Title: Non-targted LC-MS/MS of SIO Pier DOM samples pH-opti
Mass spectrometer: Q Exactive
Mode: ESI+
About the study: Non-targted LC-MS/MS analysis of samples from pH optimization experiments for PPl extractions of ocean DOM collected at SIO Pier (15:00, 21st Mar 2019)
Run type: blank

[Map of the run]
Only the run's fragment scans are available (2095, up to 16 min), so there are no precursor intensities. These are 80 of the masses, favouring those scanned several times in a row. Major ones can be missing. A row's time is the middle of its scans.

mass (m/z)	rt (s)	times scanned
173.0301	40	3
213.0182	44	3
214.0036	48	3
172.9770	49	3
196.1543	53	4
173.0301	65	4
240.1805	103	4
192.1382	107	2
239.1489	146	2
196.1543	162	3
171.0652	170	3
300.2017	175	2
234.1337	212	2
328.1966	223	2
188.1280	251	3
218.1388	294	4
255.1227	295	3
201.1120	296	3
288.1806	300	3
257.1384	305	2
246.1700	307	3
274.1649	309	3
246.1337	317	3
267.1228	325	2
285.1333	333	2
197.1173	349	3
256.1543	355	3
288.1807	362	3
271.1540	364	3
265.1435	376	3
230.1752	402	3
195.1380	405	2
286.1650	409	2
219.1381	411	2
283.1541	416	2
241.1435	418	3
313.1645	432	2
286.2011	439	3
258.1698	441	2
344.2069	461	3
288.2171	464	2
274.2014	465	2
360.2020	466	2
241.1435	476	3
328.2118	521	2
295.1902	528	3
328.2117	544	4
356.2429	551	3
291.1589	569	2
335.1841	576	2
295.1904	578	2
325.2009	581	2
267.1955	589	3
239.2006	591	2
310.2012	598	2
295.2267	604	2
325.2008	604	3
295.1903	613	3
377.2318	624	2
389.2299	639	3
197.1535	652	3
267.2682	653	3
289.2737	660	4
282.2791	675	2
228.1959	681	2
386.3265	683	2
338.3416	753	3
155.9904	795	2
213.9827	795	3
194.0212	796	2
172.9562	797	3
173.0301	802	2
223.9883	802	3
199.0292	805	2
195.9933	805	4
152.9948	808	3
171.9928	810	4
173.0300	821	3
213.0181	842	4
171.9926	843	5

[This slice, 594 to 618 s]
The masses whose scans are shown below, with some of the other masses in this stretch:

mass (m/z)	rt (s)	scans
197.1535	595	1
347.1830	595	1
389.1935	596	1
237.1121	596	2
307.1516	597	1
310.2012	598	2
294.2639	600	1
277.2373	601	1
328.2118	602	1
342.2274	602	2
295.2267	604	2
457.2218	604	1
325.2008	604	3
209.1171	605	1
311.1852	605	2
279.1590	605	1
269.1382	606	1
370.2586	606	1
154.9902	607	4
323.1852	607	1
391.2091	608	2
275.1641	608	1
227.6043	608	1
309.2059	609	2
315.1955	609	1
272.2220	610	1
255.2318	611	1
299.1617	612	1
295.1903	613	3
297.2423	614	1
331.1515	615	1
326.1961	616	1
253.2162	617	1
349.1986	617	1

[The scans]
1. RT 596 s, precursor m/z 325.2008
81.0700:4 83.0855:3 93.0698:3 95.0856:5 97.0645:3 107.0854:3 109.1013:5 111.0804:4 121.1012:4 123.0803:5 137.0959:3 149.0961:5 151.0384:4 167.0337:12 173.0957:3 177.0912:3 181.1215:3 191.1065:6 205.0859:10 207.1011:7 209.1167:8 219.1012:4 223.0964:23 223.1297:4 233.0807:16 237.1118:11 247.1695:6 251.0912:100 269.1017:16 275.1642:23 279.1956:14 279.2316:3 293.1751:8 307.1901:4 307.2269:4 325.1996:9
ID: Likely formula C18H28O5 ([M+H]+, ion C18H29O5+). Some main peaks are unassigned, so the spectrum may be mixed.

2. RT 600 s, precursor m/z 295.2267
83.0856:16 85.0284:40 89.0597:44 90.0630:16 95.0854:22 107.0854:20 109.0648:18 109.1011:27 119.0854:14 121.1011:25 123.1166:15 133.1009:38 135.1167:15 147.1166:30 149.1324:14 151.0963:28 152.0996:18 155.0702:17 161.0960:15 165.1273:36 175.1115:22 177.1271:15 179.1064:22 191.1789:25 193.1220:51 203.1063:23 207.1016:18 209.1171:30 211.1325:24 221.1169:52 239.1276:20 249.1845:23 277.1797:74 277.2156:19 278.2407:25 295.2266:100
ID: Best ion formula, uncertain: C18H31O3+. Confidence 0.85.
Peak formulas, by exact mass: 83.0856 C6H11+ | 85.0284 C4H5O2+ | 95.0854 C7H11+ | 107.0854 C8H11+ | 109.0648 C7H9O+ | 109.1011 C8H13+ | 119.0854 C9H11+ | 121.1011 C9H13+ | 123.1166 C9H15+ | 133.1009 C10H13+ | 135.1167 C10H15+ | 147.1166 C11H15+ | 149.1324 C11H17+ | 155.0702 C8H11O3+ | 161.0960 C11H13O+ | 165.1273 C11H17O+ | 177.1271 C12H17O+ | 179.1064 C11H15O2+ | 191.1789 C14H23+ | 193.1220 C12H17O2+ | 209.1171 C12H17O3+ (loss of C6H14) | 211.1325 C12H19O3+ (loss of C6H12) | 249.1845 C16H25O2+ (loss of C2H6O) | 277.2156 C18H29O2+ (loss of H2O) | 295.2266 C18H31O3+ (precursor)

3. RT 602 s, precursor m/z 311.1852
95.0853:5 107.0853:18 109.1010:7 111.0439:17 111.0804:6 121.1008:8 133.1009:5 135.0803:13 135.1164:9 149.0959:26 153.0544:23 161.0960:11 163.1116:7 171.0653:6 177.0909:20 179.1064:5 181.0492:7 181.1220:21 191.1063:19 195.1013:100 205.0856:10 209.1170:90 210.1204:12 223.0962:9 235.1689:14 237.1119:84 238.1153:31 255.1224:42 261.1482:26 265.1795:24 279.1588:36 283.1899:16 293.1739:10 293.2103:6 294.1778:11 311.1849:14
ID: The ion is C17H27O5+. Confidence 0.98.
Peak formulas, by exact mass: 95.0853 C7H11+ | 107.0853 C8H11+ | 109.1010 C8H13+ | 111.0439 C6H7O2+ | 111.0804 C7H11O+ | 121.1008 C9H13+ | 133.1009 C10H13+ | 135.0803 C9H11O+ | 135.1164 C10H15+ | 149.0959 C10H13O+ | 153.0544 C8H9O3+ | 161.0960 C11H13O+ | 163.1116 C11H15O+ | 171.0653 C8H11O4+ | 177.0909 C11H13O2+ | 179.1064 C11H15O2+ | 181.0492 C9H9O4+ | 181.1220 C11H17O2+ | 191.1063 C12H15O2+ | 195.1013 C11H15O3+ | 209.1170 C12H17O3+ | 223.0962 C12H15O4+ (loss of C5H12O) | 235.1689 C15H23O2+ (loss of C2H4O3) | 237.1119 C13H17O4+ (loss of C4H10O) | 255.1224 C13H19O5+ (loss of C4H8) | 261.1482 C16H21O3+ | 265.1795 C16H25O3+ (loss of CH2O2) | 279.1588 C16H23O4+ (loss of CH4O) | 283.1899 C16H27O4+ (loss of CO) | 293.1739 C17H25O4+ (loss of H2O) | 311.1849 C17H27O5+ (precursor)

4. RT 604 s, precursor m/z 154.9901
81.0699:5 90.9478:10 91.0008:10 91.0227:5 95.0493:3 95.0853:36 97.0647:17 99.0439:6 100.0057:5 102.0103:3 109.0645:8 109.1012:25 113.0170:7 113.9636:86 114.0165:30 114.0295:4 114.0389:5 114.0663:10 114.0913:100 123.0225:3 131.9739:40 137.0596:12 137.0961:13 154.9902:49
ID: Probably not a sample metabolite as such: iron adduct ion, FeC4H7N2O+. Confidence 0.96.

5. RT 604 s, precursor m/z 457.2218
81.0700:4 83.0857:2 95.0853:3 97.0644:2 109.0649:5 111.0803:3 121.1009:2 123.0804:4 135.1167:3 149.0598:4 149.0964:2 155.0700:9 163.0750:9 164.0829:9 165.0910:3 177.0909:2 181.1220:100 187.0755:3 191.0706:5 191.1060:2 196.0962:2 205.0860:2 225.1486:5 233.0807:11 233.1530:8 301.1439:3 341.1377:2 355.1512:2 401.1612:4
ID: Best ion formula, uncertain: C26H33O7+. Confidence 0.54.
Peak formulas, by exact mass: 109.0649 C7H9O+ | 149.0598 C9H9O2+ | 155.0700 C8H11O3+ | 163.0750 C10H11O2+ | 181.1220 C11H17O2+ | 191.0706 C11H11O3+ | 225.1486 C13H21O3+ | 233.0807 C13H13O4+ | 233.1530 C15H21O2+

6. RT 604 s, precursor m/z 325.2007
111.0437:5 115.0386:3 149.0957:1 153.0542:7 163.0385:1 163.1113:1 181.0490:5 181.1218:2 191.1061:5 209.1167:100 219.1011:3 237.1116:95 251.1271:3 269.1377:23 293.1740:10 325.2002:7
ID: Best ion formula, uncertain: C18H29O5+. Confidence 0.84.
Peak formulas, by exact mass: 111.0437 C6H7O2+ | 153.0542 C8H9O3+ | 181.0490 C9H9O4+ | 191.1061 C12H15O2+ | 209.1167 C12H17O3+ | 237.1116 C13H17O4+ (loss of C5H12O) | 269.1377 C14H21O5+ (loss of C4H8) | 293.1740 C17H25O4+ (loss of CH4O) | 325.2002 C18H29O5+ (precursor)

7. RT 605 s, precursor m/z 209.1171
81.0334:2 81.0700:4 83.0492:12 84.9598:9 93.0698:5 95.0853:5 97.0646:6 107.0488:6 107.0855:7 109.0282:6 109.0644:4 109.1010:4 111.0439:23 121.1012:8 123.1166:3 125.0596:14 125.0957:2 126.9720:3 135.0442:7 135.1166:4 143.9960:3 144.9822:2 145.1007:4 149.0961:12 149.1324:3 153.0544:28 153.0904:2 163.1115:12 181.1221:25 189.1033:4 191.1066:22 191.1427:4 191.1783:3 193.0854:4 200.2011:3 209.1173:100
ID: The ion is C12H17O3+. Confidence 1.00.
Peak formulas, by exact mass: 81.0334 C5H5O+ | 81.0700 C6H9+ | 83.0492 C5H7O+ | 93.0698 C7H9+ | 95.0853 C7H11+ | 97.0646 C6H9O+ | 107.0488 C7H7O+ | 107.0855 C8H11+ | 109.0282 C6H5O2+ | 109.0644 C7H9O+ | 109.1010 C8H13+ | 111.0439 C6H7O2+ (loss of C6H10O) | 121.1012 C9H13+ (loss of C3H4O3) | 123.1166 C9H15+ (loss of C3H2O3) | 125.0596 C7H9O2+ (loss of C5H8O) | 125.0957 C8H13O+ (loss of C4H4O2) | 135.0442 C8H7O2+ (loss of C4H10O) | 135.1166 C10H15+ (loss of C2H2O3) | 145.1007 C11H13+ (loss of CH2O2 + H2O) | 149.0961 C10H13O+ (loss of C2H4O2) | 153.0544 C8H9O3+ (loss of C4H8) | 153.0904 C9H13O2+ (loss of C3H4O) | 163.1115 C11H15O+ (loss of CH2O2) | 181.1221 C11H17O2+ (loss of CO) | 191.1066 C12H15O2+ (loss of H2O) | 193.0854 C11H13O3+ (loss of CH4) | 209.1173 C12H17O3+ (precursor)

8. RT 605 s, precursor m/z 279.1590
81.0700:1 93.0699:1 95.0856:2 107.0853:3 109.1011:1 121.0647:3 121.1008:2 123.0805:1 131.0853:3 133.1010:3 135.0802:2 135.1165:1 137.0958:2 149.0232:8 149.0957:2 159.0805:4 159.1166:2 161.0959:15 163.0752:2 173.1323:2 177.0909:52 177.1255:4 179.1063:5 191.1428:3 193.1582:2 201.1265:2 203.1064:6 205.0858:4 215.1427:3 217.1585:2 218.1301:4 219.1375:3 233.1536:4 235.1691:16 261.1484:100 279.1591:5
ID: The ion is C16H23O4+. Confidence 1.00.
Peak formulas, by exact mass: 149.0232 C8H5O3+ | 161.0959 C11H13O+ | 177.0909 C11H13O2+ | 179.1063 C11H15O2+ | 203.1064 C13H15O2+ (loss of C3H8O2) | 205.0858 C12H13O3+ (loss of C4H10O) | 233.1536 C15H21O2+ (loss of CH2O2) | 235.1691 C15H23O2+ (loss of CO2) | 261.1484 C16H21O3+ (loss of H2O) | 279.1591 C16H23O4+ (precursor)

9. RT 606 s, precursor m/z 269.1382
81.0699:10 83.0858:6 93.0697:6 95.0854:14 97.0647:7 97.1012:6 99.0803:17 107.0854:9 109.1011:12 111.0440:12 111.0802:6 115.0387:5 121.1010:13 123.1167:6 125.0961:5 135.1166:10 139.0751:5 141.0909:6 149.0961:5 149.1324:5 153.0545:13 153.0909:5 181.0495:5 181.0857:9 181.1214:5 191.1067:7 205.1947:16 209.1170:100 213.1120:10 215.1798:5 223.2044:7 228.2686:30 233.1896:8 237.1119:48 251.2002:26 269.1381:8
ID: Likely formula C14H20O5 ([M+H]+, ion C14H21O5+). Confidence 0.94.
Peak formulas, by exact mass: 81.0699 C6H9+ | 83.0858 C6H11+ | 93.0697 C7H9+ | 95.0854 C7H11+ | 97.0647 C6H9O+ | 97.1012 C7H13+ | 99.0803 C6H11O+ | 107.0854 C8H11+ | 109.1011 C8H13+ | 111.0440 C6H7O2+ | 111.0802 C7H11O+ | 115.0387 C5H7O3+ | 121.1010 C9H13+ | 123.1167 C9H15+ | 125.0961 C8H13O+ | 135.1166 C10H15+ | 139.0751 C8H11O2+ | 141.0909 C8H13O2+ | 149.0961 C10H13O+ | 149.1324 C11H17+ | 153.0545 C8H9O3+ | 153.0909 C9H13O2+ | 181.0495 C9H9O4+ (loss of C5H12O) | 181.0857 C10H13O3+ (loss of C4H8O2) | 181.1214 C11H17O2+ (loss of C3H4O3) | 191.1067 C12H15O2+ (loss of C2H6O3) | 209.1170 C12H17O3+ (loss of C2H4O2) | 213.1120 C11H17O4+ (loss of C3H4O) | 237.1119 C13H17O4+ (loss of CH4O) | 269.1381 C14H21O5+ (precursor)

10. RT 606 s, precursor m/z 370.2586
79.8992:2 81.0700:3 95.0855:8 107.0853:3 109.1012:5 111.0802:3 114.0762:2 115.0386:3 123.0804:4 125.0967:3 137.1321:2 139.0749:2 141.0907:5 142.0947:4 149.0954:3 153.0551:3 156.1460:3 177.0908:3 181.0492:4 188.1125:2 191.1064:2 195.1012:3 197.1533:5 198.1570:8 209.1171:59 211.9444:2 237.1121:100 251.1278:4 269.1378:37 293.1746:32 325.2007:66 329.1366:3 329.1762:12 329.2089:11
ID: Best ion formula, uncertain: C20H36NO5+. Confidence 0.58.
Peak formulas, by exact mass: 95.0855 C7H11+ | 109.1012 C8H13+ | 141.0907 C8H13O2+ | 197.1533 C12H21O2+ | 209.1171 C12H17O3+ | 269.1378 C14H21O5+ | 293.1746 C17H25O4+ | 325.2007 C18H29O5+ (loss of C2H7N)

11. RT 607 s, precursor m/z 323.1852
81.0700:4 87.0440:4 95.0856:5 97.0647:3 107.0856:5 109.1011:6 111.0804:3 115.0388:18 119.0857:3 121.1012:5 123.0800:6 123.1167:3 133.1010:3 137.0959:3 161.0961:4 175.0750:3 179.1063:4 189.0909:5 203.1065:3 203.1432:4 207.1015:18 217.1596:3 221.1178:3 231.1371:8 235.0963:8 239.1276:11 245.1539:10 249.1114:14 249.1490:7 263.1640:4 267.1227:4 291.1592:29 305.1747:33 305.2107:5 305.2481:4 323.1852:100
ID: Likely formula C18H26O5 ([M+H]+, ion C18H27O5+). Confidence 0.91.
Peak formulas, by exact mass: 81.0700 C6H9+ | 87.0440 C4H7O2+ | 95.0856 C7H11+ | 97.0647 C6H9O+ | 107.0856 C8H11+ | 109.1011 C8H13+ | 111.0804 C7H11O+ | 115.0388 C5H7O3+ | 119.0857 C9H11+ | 121.1012 C9H13+ | 123.1167 C9H15+ | 133.1010 C10H13+ | 137.0959 C9H13O+ | 161.0961 C11H13O+ | 175.0750 C11H11O2+ | 179.1063 C11H15O2+ | 189.0909 C12H13O2+ | 203.1065 C13H15O2+ | 203.1432 C14H19O+ | 207.1015 C12H15O3+ | 221.1178 C13H17O3+ | 231.1371 C15H19O2+ (loss of C3H8O3) | 235.0963 C13H15O4+ (loss of C5H12O) | 239.1276 C13H19O4+ (loss of C5H8O) | 245.1539 C16H21O2+ (loss of C2H6O3) | 249.1114 C14H17O4+ (loss of C4H10O) | 249.1490 C15H21O3+ (loss of C3H6O2) | 263.1640 C16H23O3+ (loss of C2H4O2) | 267.1227 C14H19O5+ (loss of C4H8) | 291.1592 C17H23O4+ (loss of CH4O) | 305.1747 C18H25O4+ (loss of H2O) | 323.1852 C18H27O5+ (precursor)

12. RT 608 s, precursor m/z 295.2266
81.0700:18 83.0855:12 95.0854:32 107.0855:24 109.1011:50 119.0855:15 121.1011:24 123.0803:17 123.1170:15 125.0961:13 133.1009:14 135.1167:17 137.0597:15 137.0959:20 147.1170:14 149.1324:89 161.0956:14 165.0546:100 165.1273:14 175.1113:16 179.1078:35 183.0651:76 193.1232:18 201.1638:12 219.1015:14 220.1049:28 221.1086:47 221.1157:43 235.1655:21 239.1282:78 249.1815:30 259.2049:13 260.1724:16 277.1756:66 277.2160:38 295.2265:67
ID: Best ion formula, uncertain: C18H31O3+. A better scan would help confirm this.

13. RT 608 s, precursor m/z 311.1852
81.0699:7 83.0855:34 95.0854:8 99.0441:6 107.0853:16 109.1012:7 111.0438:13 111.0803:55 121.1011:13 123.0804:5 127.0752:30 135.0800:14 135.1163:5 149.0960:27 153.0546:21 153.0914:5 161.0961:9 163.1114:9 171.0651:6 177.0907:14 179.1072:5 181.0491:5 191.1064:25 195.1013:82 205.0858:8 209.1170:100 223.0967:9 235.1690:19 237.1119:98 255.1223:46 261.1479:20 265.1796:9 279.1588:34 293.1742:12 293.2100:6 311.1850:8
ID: The ion is C17H27O5+. Confidence 0.97.
Peak formulas, by exact mass: 81.0699 C6H9+ | 83.0855 C6H11+ | 95.0854 C7H11+ | 99.0441 C5H7O2+ | 107.0853 C8H11+ | 109.1012 C8H13+ | 111.0438 C6H7O2+ | 111.0803 C7H11O+ | 121.1011 C9H13+ | 127.0752 C7H11O2+ | 135.0800 C9H11O+ | 135.1163 C10H15+ | 149.0960 C10H13O+ | 153.0546 C8H9O3+ | 153.0914 C9H13O2+ | 161.0961 C11H13O+ | 163.1114 C11H15O+ | 171.0651 C8H11O4+ | 177.0907 C11H13O2+ | 179.1072 C11H15O2+ | 181.0491 C9H9O4+ | 191.1064 C12H15O2+ | 195.1013 C11H15O3+ | 209.1170 C12H17O3+ | 223.0967 C12H15O4+ (loss of C5H12O) | 235.1690 C15H23O2+ (loss of C2H4O3) | 237.1119 C13H17O4+ (loss of C4H10O) | 255.1223 C13H19O5+ (loss of C4H8) | 261.1479 C16H21O3+ | 265.1796 C16H25O3+ (loss of CH2O2) | 279.1588 C16H23O4+ (loss of CH4O) | 293.1742 C17H25O4+ (loss of H2O) | 311.1850 C17H27O5+ (precursor)

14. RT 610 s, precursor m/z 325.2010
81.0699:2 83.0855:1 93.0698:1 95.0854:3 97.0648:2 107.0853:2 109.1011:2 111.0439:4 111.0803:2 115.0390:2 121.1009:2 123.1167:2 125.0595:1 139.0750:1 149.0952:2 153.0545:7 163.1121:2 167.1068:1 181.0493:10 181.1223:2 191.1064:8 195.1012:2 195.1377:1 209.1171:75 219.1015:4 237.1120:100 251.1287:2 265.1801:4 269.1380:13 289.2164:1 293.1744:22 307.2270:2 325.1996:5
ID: Best ion formula, uncertain: C18H29O5+. Confidence 0.84.
Peak formulas, by exact mass: 153.0545 C8H9O3+ | 181.0493 C9H9O4+ | 191.1064 C12H15O2+ | 209.1171 C12H17O3+ | 237.1120 C13H17O4+ (loss of C5H12O) | 269.1380 C14H21O5+ (loss of C4H8) | 293.1744 C17H25O4+ (loss of CH4O) | 325.1996 C18H29O5+ (precursor)

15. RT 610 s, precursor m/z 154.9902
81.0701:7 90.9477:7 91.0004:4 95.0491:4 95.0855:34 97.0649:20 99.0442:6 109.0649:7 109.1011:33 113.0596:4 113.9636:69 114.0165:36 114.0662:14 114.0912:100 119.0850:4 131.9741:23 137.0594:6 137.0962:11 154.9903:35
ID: Probably not a sample metabolite as such: iron adduct ion, FeC4H7N2O+. Confidence 0.96.

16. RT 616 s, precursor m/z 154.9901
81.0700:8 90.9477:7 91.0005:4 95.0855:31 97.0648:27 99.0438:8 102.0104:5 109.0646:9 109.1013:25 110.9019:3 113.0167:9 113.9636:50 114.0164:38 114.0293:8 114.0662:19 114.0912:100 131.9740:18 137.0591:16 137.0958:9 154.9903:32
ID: Probably not a sample metabolite as such: iron adduct ion, FeC4H7N2O+. A better scan would help confirm this. Confidence 0.94.

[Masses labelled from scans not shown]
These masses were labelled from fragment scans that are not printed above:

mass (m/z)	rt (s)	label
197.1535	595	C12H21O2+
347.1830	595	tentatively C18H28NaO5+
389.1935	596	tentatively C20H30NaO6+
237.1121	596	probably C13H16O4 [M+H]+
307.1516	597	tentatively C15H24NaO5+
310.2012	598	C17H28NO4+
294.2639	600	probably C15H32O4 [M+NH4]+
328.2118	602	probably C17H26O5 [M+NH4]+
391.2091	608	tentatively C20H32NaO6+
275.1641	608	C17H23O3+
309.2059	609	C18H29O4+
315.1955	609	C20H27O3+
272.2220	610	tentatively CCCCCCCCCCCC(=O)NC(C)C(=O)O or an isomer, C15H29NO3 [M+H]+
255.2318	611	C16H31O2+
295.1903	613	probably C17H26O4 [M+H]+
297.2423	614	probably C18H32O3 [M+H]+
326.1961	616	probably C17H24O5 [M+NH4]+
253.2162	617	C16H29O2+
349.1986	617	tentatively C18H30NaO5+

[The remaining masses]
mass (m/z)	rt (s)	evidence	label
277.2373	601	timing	probably [M+H]+ of the molecule that gives 294.2639 (C15H32O4)
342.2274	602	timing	probably [M+NH4]+ of the molecule that gives 325.2008 (C18H28O5)
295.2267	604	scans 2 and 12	tentatively C18H31O3+
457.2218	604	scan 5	tentatively C26H33O7+
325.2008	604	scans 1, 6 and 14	probably C18H28O5 [M+H]+ (the spectrum may be mixed)
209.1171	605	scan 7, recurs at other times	C12H17O3+ (perhaps background, or a peak's tail)
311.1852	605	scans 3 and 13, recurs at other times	C17H27O5+ (perhaps background, or a peak's tail)
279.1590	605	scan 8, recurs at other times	C16H23O4+ (perhaps background, or a peak's tail)
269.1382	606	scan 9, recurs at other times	probably C14H20O5 [M+H]+ (perhaps background, or a peak's tail)
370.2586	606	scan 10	tentatively C20H36NO5+
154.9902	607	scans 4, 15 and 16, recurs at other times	probably an iron adduct ion (perhaps background, or a peak's tail)
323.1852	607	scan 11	probably C18H26O5 [M+H]+
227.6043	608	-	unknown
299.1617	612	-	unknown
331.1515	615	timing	probably [M+Na]+ of the molecule that gives 326.1961 (C17H24O5)

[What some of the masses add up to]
- At 600 s, 2 masses probably come from one molecule, C15H32O4: 294.2639 [M+NH4]+ and 277.2373 [M+H]+.
- At 604 s, 2 masses probably come from one molecule, C18H28O5: 325.2008 [M+H]+ and 342.2274 [M+NH4]+.
- At 616 s, 2 masses probably come from one molecule, C17H24O5: 326.1961 [M+NH4]+ and 331.1515 [M+Na]+.